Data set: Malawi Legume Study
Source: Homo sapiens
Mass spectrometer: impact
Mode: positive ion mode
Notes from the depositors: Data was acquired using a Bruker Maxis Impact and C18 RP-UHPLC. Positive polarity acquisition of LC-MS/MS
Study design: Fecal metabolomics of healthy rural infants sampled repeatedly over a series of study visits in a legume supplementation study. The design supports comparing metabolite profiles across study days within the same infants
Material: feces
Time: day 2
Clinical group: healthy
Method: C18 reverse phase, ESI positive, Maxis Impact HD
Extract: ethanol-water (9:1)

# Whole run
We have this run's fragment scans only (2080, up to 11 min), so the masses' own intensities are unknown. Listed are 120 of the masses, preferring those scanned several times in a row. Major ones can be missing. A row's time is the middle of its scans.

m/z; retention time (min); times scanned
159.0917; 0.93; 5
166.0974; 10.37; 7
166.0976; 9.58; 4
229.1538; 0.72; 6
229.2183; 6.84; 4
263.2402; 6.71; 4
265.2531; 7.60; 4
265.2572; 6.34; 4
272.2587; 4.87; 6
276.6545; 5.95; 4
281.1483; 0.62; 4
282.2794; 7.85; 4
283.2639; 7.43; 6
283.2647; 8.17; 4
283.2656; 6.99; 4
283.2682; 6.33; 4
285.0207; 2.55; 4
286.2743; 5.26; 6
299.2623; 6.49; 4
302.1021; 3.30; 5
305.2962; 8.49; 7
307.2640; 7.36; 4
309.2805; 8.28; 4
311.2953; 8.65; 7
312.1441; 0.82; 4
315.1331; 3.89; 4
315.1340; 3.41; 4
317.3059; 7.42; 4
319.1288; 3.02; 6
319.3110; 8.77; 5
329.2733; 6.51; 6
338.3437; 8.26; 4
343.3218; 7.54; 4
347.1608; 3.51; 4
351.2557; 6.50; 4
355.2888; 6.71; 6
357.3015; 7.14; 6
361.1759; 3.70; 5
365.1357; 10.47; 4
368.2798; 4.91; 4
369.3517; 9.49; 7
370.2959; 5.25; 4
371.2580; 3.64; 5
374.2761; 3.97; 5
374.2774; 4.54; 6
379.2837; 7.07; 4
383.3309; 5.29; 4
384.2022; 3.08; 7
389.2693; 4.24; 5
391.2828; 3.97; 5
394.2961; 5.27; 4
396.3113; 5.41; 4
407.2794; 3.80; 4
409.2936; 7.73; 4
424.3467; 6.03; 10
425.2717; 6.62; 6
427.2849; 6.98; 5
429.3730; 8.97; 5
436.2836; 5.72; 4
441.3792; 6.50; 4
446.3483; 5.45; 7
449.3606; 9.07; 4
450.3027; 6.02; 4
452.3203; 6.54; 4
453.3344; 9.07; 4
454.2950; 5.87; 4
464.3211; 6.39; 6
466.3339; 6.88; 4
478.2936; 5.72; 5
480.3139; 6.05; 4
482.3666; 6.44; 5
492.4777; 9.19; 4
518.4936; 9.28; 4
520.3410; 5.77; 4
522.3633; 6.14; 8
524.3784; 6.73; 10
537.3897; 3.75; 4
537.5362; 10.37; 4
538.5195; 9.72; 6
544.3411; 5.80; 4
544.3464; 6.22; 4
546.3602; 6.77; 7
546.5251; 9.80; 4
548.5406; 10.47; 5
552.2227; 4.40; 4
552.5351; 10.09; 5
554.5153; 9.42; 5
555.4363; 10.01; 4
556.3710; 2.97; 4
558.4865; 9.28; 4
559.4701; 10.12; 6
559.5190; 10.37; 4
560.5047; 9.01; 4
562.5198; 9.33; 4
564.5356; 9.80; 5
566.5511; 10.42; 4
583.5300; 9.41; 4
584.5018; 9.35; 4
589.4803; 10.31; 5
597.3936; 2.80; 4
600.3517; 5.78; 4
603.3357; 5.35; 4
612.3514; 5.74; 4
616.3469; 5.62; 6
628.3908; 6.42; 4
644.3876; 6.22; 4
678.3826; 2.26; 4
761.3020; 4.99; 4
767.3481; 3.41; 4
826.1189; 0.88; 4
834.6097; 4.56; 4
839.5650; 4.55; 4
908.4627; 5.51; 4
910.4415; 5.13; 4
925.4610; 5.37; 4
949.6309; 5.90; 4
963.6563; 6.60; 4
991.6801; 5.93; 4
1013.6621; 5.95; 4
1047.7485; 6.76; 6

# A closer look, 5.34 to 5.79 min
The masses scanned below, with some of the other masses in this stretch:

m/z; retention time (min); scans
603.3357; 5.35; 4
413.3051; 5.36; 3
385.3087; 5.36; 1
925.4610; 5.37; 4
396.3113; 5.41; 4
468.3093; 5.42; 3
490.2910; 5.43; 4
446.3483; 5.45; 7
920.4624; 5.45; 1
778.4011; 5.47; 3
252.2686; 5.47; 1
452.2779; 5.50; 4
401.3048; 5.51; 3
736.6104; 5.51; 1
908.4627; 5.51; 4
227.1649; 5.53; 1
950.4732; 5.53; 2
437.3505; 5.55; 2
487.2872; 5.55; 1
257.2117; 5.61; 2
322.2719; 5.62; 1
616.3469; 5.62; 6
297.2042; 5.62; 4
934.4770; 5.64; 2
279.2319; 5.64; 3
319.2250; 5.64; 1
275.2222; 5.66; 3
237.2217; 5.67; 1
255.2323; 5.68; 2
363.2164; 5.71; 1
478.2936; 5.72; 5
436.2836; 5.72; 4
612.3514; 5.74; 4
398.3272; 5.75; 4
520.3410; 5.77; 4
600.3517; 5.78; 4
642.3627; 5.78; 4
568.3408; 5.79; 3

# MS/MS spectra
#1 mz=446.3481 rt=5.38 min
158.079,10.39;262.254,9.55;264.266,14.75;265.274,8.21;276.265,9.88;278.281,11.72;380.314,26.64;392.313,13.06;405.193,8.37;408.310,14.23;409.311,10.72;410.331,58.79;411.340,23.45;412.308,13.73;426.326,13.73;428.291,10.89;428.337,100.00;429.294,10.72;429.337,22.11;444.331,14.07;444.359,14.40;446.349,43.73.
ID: Tentative composition C24H48NO6+. Confidence 0.84.
Annotated peaks:
  264.266: C18H34N+
  380.314: C23H42NO3+
  410.331: C24H44NO4+ (loss of 2 H2O)
  412.308: C23H42NO5+
  428.337: C24H46NO5+ (loss of H2O)
  446.349: precursor

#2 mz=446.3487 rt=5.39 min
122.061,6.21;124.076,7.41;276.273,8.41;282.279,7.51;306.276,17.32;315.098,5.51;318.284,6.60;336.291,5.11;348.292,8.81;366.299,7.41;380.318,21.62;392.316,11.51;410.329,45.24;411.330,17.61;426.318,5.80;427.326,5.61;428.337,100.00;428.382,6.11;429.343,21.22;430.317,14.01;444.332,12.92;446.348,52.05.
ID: Likely formula C24H47NO6 ([M+H]+, ion C24H48NO6+). Confidence 0.77.
Annotated peaks:
  122.061: C7H8NO+
  124.076: C7H10NO+
  282.279: C18H36NO+
  336.291: C21H38NO2+
  348.292: C22H38NO2+
  366.299: C22H40NO3+
  380.318: C23H42NO3+
  392.316: C24H42NO3+ (loss of 3 H2O)
  410.329: C24H44NO4+ (loss of 2 H2O)
  428.337: C24H46NO5+ (loss of H2O)
  430.317: C23H44NO6+ (loss of CH4)
  446.348: precursor

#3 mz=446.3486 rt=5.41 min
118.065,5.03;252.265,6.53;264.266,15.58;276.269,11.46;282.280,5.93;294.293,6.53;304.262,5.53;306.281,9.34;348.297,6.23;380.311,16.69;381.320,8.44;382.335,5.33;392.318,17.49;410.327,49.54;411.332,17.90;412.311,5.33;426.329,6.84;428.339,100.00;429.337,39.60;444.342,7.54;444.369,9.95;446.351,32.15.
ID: Likely formula C24H47NO6 ([M+H]+, ion C24H48NO6+). Confidence 0.77.
Annotated peaks:
  118.065: C8H8N+
  264.266: C18H34N+
  282.280: C18H36NO+
  382.335: C23H44NO3+ (loss of CH2O2 + H2O)
  392.318: C24H42NO3+ (loss of 3 H2O)
  410.327: C24H44NO4+ (loss of 2 H2O)
  428.339: C24H46NO5+ (loss of H2O)
  446.351: precursor

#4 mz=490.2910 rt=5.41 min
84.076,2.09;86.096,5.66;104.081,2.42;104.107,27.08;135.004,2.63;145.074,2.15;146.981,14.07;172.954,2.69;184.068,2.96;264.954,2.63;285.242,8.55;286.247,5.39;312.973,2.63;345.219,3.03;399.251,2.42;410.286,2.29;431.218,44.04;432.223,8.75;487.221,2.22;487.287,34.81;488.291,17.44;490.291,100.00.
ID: Probably LPC 14:0, C22H46NO7P, as [M+Na]+. Confidence 0.80.
Annotated peaks:
  86.096: C5H12N+
  104.107: C5H14NO+
  146.981: C2H5NaO4P+
  285.242: C17H33O3+
  399.251: C18H40O7P+ (loss of C4H6NNa)
  431.218: C19H37NaO7P+ (loss of C3H9N)
  490.291: precursor

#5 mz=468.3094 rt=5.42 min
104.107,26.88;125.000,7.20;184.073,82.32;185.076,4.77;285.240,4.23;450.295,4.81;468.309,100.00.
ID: Comes out with scan 4, and together they fit one molecule, C22H46NO7P, as [M+Na]+ there and [M+H]+ here. [M+H]+ of LPC 14:0, C22H46NO7P (rule-based lipid annotation). The spectrum gives chain length, not branching or attachment site.
Annotated peaks:
  104.107: C5H14NO+
  125.000: C2H6O4P+
  184.073: C5H15NO4P+
  285.240: C17H33O3+
  450.295: C22H45NO6P+ (loss of H2O)
  468.309: precursor

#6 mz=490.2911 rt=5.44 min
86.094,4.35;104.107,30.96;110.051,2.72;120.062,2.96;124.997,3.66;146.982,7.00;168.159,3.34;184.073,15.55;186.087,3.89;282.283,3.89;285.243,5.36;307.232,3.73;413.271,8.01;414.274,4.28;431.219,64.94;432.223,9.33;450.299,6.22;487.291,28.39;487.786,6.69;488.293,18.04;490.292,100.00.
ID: Probably LPC 14:0, C22H46NO7P, as [M+Na]+. Confidence 0.81.
Annotated peaks:
  104.107: C5H14NO+
  146.982: C2H5NaO4P+
  285.243: C17H33O3+
  431.219: C19H37NaO7P+ (loss of C3H9N)
  490.292: precursor

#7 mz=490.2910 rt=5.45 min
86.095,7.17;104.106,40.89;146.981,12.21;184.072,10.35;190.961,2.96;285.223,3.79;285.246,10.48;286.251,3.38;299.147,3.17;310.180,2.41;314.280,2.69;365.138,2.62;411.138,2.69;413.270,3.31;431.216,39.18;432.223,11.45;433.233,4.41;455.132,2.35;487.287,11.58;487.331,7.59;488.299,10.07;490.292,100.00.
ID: Level 3: C22H46NO7P | [M+Na]+ | LPC 14:0 or isomer. Branching and the place of the chain on the backbone are not determined. Class: lysophosphatidylcholine.
Annotated peaks:
  86.095: C5H12N+
  104.106: C5H14NO+
  146.981: C2H5NaO4P+
  431.216: C19H37NaO7P+ (loss of C3H9N)
  490.292: precursor

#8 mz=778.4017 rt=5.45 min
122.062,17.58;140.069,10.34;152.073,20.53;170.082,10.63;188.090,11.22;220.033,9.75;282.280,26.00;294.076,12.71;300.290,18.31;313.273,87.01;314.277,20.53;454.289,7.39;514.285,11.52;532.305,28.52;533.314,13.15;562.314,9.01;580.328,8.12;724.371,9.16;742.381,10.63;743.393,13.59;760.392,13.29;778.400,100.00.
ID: Losses from the precursor: H2O to 760.392, 2 H2O to 742.381, 3 H2O to 724.371.

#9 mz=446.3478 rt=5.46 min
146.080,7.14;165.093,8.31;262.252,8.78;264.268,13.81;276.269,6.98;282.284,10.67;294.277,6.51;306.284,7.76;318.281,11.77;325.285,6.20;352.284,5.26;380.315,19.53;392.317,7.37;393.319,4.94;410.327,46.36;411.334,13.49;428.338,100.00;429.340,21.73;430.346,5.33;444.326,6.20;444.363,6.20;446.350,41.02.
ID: Composition C24H48NO6+; not identified further. Confidence 0.97.
Annotated peaks:
  146.080: C6H12NO3+
  264.268: C18H34N+
  294.277: C19H36NO+
  318.281: C21H36NO+
  352.284: C21H38NO3+
  380.315: C23H42NO3+
  392.317: C24H42NO3+ (loss of 3 H2O)
  393.319: C21H45O6+ (loss of C3H3N)
  410.327: C24H44NO4+ (loss of 2 H2O)
  428.338: C24H46NO5+ (loss of H2O)
  446.350: precursor

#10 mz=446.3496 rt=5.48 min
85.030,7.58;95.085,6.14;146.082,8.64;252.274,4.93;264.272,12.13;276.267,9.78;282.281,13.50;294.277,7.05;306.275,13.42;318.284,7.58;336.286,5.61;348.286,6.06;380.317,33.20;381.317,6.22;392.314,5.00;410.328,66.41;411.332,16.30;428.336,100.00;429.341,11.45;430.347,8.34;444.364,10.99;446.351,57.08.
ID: Composition C24H48NO6+; not identified further. Confidence 0.97.
Annotated peaks:
  85.030: C4H5O2+
  95.085: C7H11+
  146.082: C6H12NO3+
  282.281: C18H36NO+
  294.277: C19H36NO+
  336.286: C21H38NO2+
  380.317: C23H42NO3+
  392.314: C24H42NO3+ (loss of 3 H2O)
  410.328: C24H44NO4+ (loss of 2 H2O)
  428.336: C24H46NO5+ (loss of H2O)
  446.351: precursor

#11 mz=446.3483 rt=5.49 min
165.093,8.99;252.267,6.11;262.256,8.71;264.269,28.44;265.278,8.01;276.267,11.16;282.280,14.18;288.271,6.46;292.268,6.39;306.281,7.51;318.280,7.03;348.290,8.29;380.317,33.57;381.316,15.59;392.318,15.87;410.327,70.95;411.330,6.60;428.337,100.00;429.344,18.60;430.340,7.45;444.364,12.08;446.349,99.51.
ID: Composition C24H48NO6+; not identified further. This scan alone may not settle the call. Confidence 0.95.
Annotated peaks:
  165.093: C10H13O2+
  252.267: C17H34N+
  264.269: C18H34N+
  282.280: C18H36NO+
  318.280: C21H36NO+
  348.290: C22H38NO2+
  380.317: C23H42NO3+
  392.318: C24H42NO3+ (loss of 3 H2O)
  410.327: C24H44NO4+ (loss of 2 H2O)
  428.337: C24H46NO5+ (loss of H2O)
  446.349: precursor

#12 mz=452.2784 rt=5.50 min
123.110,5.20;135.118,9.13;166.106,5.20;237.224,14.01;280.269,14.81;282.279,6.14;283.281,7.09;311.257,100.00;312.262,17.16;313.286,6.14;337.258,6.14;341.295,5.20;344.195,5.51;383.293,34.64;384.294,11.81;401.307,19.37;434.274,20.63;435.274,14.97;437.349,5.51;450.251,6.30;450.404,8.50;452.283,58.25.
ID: [M+H]+ of LPE 16:1, C21H42NO7P (rule-based lipid annotation).
Annotated peaks:
  135.118: C10H15+
  166.106: C6H16NO4+
  282.279: C18H36NO+
  311.257: C19H35O3+

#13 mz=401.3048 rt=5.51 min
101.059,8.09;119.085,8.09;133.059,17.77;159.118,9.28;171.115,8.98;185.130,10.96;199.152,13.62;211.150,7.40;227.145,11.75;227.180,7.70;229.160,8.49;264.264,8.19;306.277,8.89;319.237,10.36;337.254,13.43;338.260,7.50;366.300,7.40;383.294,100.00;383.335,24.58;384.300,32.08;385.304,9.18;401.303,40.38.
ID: Tentative composition C26H41O3+. Confidence 0.80.
Annotated peaks:
  101.059: C5H9O2+
  119.085: C9H11+
  159.118: C12H15+
  211.150: C16H19+
  227.145: C16H19O+
  227.180: C17H23+
  229.160: C16H21O+
  337.254: C24H33O+
  383.294: C26H39O2+ (loss of H2O)

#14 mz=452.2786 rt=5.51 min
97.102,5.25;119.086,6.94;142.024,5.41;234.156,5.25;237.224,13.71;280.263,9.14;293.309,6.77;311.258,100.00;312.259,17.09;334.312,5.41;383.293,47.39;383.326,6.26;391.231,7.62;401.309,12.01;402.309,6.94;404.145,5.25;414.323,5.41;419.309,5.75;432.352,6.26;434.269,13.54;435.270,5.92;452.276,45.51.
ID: Fragments are those of a lysophosphatidylethanolamine. Mass fits LPE 16:1, C21H42NO7P, as [M+H]+.
Annotated peaks:
  97.102: C7H13+
  119.086: C9H11+
  237.224: C16H29O+
  280.263: C18H34NO+
  311.258: C19H35O3+
  434.269: C21H41NO6P+ (loss of H2O)
  452.276: precursor

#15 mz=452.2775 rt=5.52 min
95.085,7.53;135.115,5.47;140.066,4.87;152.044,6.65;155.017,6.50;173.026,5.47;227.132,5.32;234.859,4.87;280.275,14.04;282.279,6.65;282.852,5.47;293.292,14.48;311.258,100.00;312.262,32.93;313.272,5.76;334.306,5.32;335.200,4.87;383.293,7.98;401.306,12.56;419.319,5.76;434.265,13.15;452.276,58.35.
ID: Fragments are those of a lysophosphatidylethanolamine. Mass fits LPE 16:1, C21H42NO7P, as [M+H]+. The chain is known only by its carbons and double bonds.
Annotated peaks:
  95.085: C7H11+
  282.279: C18H36NO+
  311.258: C19H35O3+
  313.272: C19H37O3+
  335.200: C16H32O5P+
  434.265: C21H41NO6P+ (loss of H2O)
  452.276: precursor

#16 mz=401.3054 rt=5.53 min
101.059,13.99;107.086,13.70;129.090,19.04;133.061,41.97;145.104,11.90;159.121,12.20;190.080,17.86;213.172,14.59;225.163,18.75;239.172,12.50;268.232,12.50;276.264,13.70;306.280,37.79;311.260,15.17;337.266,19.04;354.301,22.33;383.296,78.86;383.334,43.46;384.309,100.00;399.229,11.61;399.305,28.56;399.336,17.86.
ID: Tentative composition C26H41O3+. Much of the strong signal is not assigned to this ion.

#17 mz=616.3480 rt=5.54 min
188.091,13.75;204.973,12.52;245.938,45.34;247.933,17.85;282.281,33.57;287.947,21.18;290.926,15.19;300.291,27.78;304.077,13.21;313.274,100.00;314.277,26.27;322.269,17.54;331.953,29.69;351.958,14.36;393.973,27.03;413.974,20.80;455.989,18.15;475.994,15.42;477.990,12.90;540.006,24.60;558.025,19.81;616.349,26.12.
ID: Composition C27H55NO12P+; not identified further. This scan alone may not settle the call.

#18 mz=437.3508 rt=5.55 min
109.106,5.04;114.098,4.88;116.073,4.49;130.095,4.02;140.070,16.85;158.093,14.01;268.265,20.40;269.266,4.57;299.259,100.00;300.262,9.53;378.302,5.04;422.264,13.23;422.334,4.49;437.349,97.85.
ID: Probably FA 18:2 amide of arginine, C24H44N4O3, as [M+H]+. Confidence 0.82.
Annotated peaks:
  140.070: C7H10NO2+
  158.093: C6H12N3O2+
  268.265: C17H34NO+
  299.259: C18H35O3+
  378.302: C23H40NO3+ (loss of CH5N3)
  437.349: precursor

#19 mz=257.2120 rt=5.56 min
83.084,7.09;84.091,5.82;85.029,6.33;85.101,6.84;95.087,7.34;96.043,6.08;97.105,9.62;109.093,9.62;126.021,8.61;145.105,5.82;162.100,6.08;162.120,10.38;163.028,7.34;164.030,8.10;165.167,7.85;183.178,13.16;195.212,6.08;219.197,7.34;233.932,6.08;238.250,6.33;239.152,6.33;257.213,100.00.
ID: Tentative composition C15H29O3+. This scan alone may not settle the call.

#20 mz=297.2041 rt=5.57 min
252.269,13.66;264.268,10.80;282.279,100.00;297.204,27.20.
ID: Composition C15H30NaO4+; not identified further. This ion alone may not settle the call. Much of the strong signal is not assigned to this ion.

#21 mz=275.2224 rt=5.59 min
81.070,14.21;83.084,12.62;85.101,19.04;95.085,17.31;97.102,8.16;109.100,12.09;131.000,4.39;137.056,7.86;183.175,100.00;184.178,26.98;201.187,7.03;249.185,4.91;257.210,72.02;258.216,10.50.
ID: Probably MG 12:0, C15H30O4, as [M+H]+. Confidence 0.89.
Annotated peaks:
  81.070: C6H9+
  83.084: C6H11+
  85.101: C6H13+
  95.085: C7H11+
  97.102: C7H13+
  109.100: C8H13+
  183.175: C12H23O+ (loss of C3H8O3)
  257.210: C15H29O3+ (loss of H2O)

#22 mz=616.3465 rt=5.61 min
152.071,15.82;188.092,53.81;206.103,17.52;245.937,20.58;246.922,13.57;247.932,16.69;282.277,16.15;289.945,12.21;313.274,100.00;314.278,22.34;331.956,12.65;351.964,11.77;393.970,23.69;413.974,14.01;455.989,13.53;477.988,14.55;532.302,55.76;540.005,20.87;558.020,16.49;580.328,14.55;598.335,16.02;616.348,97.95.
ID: Likely formula C27H54NO12P ([M+H]+, ion C27H55NO12P+). Confidence 0.86. Likely class: Glycerophospholipids.
Possible structures for C27H54NO12P [M+H]+ (probability):
  41% CCCCCCCCCCCCCCCC(=O)OCC(O)COP(=O)(O)OCCNCC1(O)OCC(O)C(O)C1O
  13% CCCCCCCCCCCCCCCC(=O)OC(CO)COP(=O)(O)OCCNCC1(O)OCC(O)C(O)C1O
  46% something else
Annotated peaks:
  152.071: C8H10NO2+
  188.092: C8H14NO4+
  206.103: C8H16NO5+
  282.277: C18H36NO+
  313.274: C19H37O3+
  532.302: C26H47NO8P+
  580.328: C27H51NO10P+ (loss of 2 H2O)
  598.335: C27H53NO11P+ (loss of H2O)
  616.348: precursor

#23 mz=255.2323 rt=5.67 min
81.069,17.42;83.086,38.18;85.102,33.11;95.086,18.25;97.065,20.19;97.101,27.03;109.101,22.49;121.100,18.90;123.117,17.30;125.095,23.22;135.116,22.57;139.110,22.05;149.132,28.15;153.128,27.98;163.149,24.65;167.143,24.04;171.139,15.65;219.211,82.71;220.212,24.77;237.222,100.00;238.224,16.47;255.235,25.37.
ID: Composition C16H31O2+; not identified further. Confidence 1.00.
Annotated peaks:
  81.069: C6H9+
  83.086: C6H11+
  85.102: C6H13+
  95.086: C7H11+
  97.065: C6H9O+
  97.101: C7H13+
  109.101: C8H13+
  121.100: C9H13+
  123.117: C9H15+
  125.095: C8H13O+
  135.116: C10H15+
  153.128: C10H17O+
  167.143: C11H19O+ (loss of C5H12O)
  171.139: C10H19O2+ (loss of C6H12)
  219.211: C16H27+ (loss of 2 H2O)
  237.222: C16H29O+ (loss of H2O)
  255.235: precursor

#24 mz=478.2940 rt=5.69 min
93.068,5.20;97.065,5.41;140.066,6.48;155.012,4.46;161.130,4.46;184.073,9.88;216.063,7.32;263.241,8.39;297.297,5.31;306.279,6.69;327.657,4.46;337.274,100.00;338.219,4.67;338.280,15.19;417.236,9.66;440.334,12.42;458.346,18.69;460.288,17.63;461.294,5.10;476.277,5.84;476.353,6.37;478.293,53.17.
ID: Composition C23H45NO7P+; not identified further. Confidence 0.98. Likely class: Glycerophospholipids.
Annotated peaks:
  97.065: C6H9O+
  184.073: C5H15NO4P+
  216.063: C5H15NO6P+
  306.279: C20H36NO+
  337.274: C21H37O3+
  417.236: C21H38O6P+ (loss of C2H7NO)
  478.293: precursor

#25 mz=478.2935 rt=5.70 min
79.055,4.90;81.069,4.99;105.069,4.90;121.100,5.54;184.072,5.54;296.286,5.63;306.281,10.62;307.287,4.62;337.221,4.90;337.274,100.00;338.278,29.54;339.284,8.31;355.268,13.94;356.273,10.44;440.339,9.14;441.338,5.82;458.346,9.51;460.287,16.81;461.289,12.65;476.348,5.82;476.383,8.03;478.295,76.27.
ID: Composition C23H45NO7P+; not identified further. Confidence 0.97. Likely class: Glycerophospholipids.
Annotated peaks:
  79.055: C6H7+
  81.069: C6H9+
  105.069: C8H9+
  121.100: C9H13+
  184.072: C5H15NO4P+
  306.281: C20H36NO+
  337.274: C21H37O3+
  460.287: C23H43NO6P+ (loss of H2O)
  478.295: precursor

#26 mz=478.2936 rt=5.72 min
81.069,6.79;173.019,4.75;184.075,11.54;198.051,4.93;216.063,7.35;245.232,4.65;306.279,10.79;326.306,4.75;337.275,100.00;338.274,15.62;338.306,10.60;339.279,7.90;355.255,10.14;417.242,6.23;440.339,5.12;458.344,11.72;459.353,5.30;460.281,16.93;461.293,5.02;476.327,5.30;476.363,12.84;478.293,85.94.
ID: Composition C23H45NO7P+; not identified further. Confidence 0.97. Likely class: Glycerophospholipids.
Annotated peaks:
  81.069: C6H9+
  198.051: C5H13NO5P+
  216.063: C5H15NO6P+
  306.279: C20H36NO+
  326.306: C20H40NO2+
  337.275: C21H37O3+
  338.306: C21H40NO2+
  417.242: C21H38O6P+ (loss of C2H7NO)
  460.281: C23H43NO6P+ (loss of H2O)
  478.293: precursor

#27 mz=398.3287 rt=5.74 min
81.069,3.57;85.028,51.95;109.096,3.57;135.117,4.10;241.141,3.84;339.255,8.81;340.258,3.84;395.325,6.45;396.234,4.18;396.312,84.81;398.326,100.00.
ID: Lipid: CAR 16:1 (C23H43NO4, [M+H]+).
Annotated peaks:
  81.069: C6H9+
  85.028: C4H5O2+
  135.117: C10H15+
  241.141: C13H21O4+
  339.255: C20H35O4+ (loss of C3H9N)
  398.326: precursor

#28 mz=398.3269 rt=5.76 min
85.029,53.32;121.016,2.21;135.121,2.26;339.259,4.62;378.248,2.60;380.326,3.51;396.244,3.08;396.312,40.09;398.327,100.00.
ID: Composition C23H44NO4+; not identified further. Confidence 0.92. Likely class: Fatty Acyls.
Annotated peaks:
  85.029: C4H5O2+
  398.327: precursor

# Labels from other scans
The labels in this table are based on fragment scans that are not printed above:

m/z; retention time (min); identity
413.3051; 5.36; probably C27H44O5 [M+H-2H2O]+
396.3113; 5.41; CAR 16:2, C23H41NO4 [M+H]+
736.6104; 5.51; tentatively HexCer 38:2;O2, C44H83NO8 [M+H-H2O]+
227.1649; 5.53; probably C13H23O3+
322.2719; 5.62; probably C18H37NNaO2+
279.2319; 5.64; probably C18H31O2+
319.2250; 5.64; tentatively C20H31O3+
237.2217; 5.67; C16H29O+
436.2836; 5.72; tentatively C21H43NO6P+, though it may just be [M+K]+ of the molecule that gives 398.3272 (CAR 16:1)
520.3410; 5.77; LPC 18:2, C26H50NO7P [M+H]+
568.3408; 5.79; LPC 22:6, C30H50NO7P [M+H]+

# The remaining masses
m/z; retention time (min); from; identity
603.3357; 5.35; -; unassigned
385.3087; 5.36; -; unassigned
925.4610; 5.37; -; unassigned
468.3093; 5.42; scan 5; LPC 14:0, C22H46NO7P [M+H]+
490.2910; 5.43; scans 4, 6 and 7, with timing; probably [M+Na]+ of the molecule that gives 468.3093 (LPC 14:0)
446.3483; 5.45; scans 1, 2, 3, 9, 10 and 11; probably C24H47NO6 [M+H]+
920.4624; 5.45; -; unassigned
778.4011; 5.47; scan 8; unassigned
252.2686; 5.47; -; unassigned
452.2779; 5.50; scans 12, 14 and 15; LPE 16:1, C21H42NO7P [M+H]+
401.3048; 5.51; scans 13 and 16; tentatively C26H41O3+
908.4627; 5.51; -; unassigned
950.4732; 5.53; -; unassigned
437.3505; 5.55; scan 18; likely FA 18:2 amide of arginine, C24H44N4O3 [M+H]+
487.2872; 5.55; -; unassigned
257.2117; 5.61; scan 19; tentatively C15H29O3+
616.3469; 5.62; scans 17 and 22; probably C27H54NO12P [M+H]+
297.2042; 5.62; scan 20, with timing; probably [M+Na]+ of the molecule that gives 275.2222 (likely MG 12:0)
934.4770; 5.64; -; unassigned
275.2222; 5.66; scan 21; likely MG 12:0, C15H30O4 [M+H]+
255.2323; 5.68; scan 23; C16H31O2+
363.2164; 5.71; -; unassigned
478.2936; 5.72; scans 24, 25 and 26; C23H45NO7P+
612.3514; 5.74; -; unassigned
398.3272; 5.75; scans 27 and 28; CAR 16:1, C23H43NO4 [M+H]+
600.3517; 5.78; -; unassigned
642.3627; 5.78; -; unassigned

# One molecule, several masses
- At 5.42 min, 2 masses probably come from one molecule, LPC 14:0 (C22H46NO7P): 468.3093 [M+H]+ and 490.2910 [M+Na]+.
- At 5.66 min, 2 masses probably come from one molecule, likely MG 12:0 (C15H30O4): 275.2222 [M+H]+ and 297.2042 [M+Na]+.